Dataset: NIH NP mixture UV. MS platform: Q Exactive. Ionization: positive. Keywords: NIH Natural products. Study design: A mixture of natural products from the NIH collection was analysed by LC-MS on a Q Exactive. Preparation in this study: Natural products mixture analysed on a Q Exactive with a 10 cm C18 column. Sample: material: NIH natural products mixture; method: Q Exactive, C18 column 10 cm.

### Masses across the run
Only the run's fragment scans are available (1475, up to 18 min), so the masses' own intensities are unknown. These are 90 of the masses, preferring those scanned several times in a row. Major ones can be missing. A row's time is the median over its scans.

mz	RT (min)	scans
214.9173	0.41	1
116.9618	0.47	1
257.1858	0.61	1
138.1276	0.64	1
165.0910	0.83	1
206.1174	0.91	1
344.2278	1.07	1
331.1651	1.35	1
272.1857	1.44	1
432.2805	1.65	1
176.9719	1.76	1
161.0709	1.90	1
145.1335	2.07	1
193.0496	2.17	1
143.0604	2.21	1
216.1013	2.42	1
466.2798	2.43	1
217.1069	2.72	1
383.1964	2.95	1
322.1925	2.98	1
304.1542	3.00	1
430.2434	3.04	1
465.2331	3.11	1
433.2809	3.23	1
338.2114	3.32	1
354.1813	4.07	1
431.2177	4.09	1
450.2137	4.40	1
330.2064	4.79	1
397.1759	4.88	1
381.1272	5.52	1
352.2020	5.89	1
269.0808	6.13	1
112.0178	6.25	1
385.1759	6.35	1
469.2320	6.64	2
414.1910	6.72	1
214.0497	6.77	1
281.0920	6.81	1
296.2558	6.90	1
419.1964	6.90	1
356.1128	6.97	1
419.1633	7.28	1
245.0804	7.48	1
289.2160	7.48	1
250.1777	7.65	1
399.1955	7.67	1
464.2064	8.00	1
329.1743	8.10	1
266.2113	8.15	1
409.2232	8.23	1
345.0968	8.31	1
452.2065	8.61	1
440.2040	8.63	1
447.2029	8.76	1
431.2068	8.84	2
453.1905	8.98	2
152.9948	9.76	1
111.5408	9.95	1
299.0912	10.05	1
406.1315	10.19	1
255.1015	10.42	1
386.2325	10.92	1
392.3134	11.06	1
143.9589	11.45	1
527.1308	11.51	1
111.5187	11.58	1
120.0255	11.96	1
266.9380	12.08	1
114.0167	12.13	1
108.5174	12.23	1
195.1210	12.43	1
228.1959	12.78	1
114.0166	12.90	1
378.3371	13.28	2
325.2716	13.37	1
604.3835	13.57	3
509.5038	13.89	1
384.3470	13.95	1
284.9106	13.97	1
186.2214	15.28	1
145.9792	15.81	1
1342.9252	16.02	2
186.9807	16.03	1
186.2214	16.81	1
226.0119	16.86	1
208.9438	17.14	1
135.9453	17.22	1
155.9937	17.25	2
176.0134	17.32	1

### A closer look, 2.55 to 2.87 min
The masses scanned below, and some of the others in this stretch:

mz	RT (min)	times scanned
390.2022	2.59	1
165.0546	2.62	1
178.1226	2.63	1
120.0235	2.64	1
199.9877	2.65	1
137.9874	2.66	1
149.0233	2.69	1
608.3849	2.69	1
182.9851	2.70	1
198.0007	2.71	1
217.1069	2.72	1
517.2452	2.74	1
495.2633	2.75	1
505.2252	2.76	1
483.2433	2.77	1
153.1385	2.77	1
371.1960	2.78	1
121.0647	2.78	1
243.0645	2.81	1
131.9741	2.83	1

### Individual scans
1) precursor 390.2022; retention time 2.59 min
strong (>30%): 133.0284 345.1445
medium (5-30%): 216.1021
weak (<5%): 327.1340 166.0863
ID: Best formula C20H27N3O5 as [M+H]+; not identified further.
Peak assignments: m/z 345.1445 C18H21N2O5+ (C2H7N lost) | m/z 327.1340 C18H19N2O4+ | m/z 216.1021 C13H14NO2+ | m/z 133.0284 C8H5O2+

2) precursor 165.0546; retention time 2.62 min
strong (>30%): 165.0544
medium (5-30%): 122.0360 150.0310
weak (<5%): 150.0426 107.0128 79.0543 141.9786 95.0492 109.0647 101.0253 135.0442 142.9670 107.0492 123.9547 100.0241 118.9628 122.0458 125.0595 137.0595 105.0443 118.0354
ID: Mass differences fit CO to 137.0595, CH2O to 135.0442, C3H2O3 to 79.0543. No formula scored well. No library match.

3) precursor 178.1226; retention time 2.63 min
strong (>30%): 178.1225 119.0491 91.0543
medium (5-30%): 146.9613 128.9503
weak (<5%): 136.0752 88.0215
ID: Composition C11H16NO+; not identified further. Estimated probability 1.00.
Peak assignments: m/z 178.1225 C11H16NO+ (precursor) | m/z 136.0752 C8H10NO+ (C3H6 lost) | m/z 119.0491 C8H7O+ (C3H9N lost) | m/z 91.0543 C7H7+ (C4H9NO lost)

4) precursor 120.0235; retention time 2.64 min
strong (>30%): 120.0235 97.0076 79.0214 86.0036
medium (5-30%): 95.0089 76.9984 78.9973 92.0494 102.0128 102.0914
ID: No formula scored well. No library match.

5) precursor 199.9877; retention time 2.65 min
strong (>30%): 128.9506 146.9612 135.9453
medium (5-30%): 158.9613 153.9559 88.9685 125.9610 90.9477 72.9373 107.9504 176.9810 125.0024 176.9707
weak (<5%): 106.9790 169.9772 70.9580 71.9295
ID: Reads as inorganic or metal-containing ion. Estimated probability 0.80.

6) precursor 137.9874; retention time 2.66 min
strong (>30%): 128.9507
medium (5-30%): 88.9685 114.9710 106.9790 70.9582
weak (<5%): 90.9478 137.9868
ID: Reads as inorganic or metal-containing ion. Estimated probability 0.80.

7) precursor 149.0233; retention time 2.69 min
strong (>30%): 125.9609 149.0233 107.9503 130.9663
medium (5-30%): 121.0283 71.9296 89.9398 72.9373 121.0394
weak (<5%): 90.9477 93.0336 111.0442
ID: Reads as inorganic or metal-containing ion. Estimated probability 0.80.

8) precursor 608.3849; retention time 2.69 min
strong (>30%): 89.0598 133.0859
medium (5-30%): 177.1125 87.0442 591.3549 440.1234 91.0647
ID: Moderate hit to HO-PEG13-OH, C(COCCO)OCCOCCOCCOCCOCCOCCOCCOCCOCCOCCOCCO; C26H54O14 as [M+NH4]+. The formula is firmer than the structure.
Peak assignments: m/z 177.1125 C8H17O4+ | m/z 133.0859 C6H13O3+ | m/z 89.0598 C4H9O2+ | m/z 87.0442 C4H7O2+

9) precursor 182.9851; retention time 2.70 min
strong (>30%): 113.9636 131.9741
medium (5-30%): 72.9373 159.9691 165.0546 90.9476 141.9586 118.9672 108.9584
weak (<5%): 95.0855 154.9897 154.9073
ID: Reads as inorganic or metal-containing ion. Estimated probability 0.80.

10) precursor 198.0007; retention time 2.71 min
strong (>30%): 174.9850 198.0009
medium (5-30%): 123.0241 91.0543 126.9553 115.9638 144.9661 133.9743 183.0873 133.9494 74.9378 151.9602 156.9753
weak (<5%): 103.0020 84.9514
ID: Reads as inorganic or metal-containing ion. Estimated probability 0.65.

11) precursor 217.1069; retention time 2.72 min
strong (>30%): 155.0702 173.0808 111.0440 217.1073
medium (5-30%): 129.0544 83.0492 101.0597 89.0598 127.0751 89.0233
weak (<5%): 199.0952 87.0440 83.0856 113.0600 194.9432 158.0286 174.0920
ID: [M+H]+ of C10H16O5; best candidate, uncertain: Lactone G (AA-DEG), O=C1CCCCC(=O)OCCOCCO1. Estimated probability 0.62.
Chance of each structure for C10H16O5 [M+H]+: 0.62 Lactone G (AA-DEG), O=C1CCCCC(=O)OCCOCCO1 | 0.38 other
Peak assignments: m/z 217.1073 C10H17O5+ (precursor) | m/z 173.0808 C8H13O4+ (C2H4O lost) | m/z 155.0702 C8H11O3+ (C2H6O2 lost) | m/z 129.0544 C6H9O3+ (C4H8O2 lost) | m/z 127.0751 C7H11O2+ (C3H6O3 lost) | m/z 111.0440 C6H7O2+ | m/z 101.0597 C5H9O2+ | m/z 89.0598 C4H9O2+ | m/z 89.0233 C3H5O3+ | m/z 83.0492 C5H7O+

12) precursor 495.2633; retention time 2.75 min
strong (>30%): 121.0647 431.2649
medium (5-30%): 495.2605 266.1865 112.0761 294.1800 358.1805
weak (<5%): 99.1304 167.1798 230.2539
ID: Formula candidates: C24H39N4O5S+, score 0.10. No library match.

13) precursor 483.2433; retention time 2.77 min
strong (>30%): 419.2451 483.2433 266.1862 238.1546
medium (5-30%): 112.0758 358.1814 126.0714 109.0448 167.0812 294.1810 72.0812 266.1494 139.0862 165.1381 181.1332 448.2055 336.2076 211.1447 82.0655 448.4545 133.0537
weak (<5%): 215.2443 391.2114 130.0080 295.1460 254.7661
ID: No formula scored well. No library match.

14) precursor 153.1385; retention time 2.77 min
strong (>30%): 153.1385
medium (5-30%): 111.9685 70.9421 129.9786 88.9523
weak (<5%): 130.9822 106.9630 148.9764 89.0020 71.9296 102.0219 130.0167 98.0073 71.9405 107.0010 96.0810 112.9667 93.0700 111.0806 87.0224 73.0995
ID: Best ion formula, uncertain: C9H17N2+. The call may need more than this one scan.

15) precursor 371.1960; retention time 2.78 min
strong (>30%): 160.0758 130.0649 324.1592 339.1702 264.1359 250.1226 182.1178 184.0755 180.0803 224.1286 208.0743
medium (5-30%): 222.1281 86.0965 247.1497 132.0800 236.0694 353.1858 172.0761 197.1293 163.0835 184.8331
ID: Mass differences fit H2O to 353.1858, CH4O to 339.1702. Formula candidates: C21H27N2O4+, score 0.86. Top candidate: [M+H]+ of C21H26N2O4. Assuming C21H27N2O4+: assigned ions: 353.1858 C21H25N2O3+, 339.1702 C20H23N2O3+, 324.1592 C20H22NO3+, 250.1226 C17H16NO+, 224.1286 C12H18NO3+, 222.1281 C16H16N+, 197.1293 C10H17N2O2+, 184.0755 C12H10NO+, 182.1178 C10H16NO2+, 180.0803 C13H10N+, 172.0761 C11H10NO+, 160.0758 C10H10NO+, 132.0800 C9H10N+, 130.0649 C9H8N+, 86.0965 C5H12N+. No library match.

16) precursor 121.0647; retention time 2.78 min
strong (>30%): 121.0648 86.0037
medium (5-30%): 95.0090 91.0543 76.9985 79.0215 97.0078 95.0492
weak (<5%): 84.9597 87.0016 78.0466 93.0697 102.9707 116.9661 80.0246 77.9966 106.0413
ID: Best ion formula, uncertain: C8H9O+.

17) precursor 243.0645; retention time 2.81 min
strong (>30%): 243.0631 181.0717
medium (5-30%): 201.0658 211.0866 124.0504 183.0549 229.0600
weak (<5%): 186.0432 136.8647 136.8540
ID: [M+H]+ of C9H11ClN4O2, probably 7-(2-Chloroethyl)theophylline, Cn1c(=O)c2c(ncn2CCCl)n(C)c1=O. Estimated probability 0.79. Likely class: Imidazopyrimidines.
Chance of each structure for C9H11ClN4O2 [M+H]+: 0.79 7-(2-Chloroethyl)theophylline, Cn1c(=O)c2c(ncn2CCCl)n(C)c1=O | 0.21 other
Peak assignments: m/z 243.0631 C9H12ClN4O2+ (precursor) | m/z 201.0658 C8H12ClN3O+• | m/z 186.0432 C7H9ClN3O+ (C2H3NO lost) | m/z 183.0549 C8H10ClN3+• | m/z 181.0717 C7H9N4O2+ (C2H3Cl lost) | m/z 124.0504 C5H6N3O+

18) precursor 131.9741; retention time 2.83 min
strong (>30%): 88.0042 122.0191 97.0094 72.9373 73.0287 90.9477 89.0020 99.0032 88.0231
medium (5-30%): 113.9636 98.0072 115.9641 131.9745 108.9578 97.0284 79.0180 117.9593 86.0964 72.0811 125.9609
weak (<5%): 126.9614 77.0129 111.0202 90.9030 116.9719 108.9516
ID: Mass differences fit H2O to 113.9636. No formula scored well. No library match.

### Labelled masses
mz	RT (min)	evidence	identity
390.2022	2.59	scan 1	probably C20H27N3O5 [M+H]+
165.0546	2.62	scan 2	unassigned
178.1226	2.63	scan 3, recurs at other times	C11H16NO+ (perhaps background, or a peak's tail)
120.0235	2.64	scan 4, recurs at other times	unassigned (perhaps background, or a peak's tail)
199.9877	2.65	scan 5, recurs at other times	probably an inorganic or metal-containing ion (perhaps background, or a peak's tail)
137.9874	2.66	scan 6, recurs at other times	probably an inorganic or metal-containing ion (perhaps background, or a peak's tail)
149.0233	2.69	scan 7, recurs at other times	probably an inorganic or metal-containing ion (perhaps background, or a peak's tail)
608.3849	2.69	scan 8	tentatively HO-PEG13-OH or an isomer, C26H54O14 [M+NH4]+, usually a lab contaminant
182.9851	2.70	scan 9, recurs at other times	probably an inorganic or metal-containing ion (perhaps background, or a peak's tail)
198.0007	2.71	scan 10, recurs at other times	probably an inorganic or metal-containing ion (perhaps background, or a peak's tail)
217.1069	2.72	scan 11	tentatively Lactone G (AA-DEG), C10H16O5 [M+H]+, usually a lab contaminant
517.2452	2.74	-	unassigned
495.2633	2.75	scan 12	unassigned
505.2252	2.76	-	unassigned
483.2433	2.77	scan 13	unassigned
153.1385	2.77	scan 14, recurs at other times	tentatively C9H17N2+ (perhaps background, or a peak's tail)
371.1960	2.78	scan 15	unassigned
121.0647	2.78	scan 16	tentatively C8H9O+
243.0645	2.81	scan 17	likely 7-(2-Chloroethyl)theophylline, C9H11ClN4O2 [M+H]+
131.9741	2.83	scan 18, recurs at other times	unassigned (perhaps background, or a peak's tail)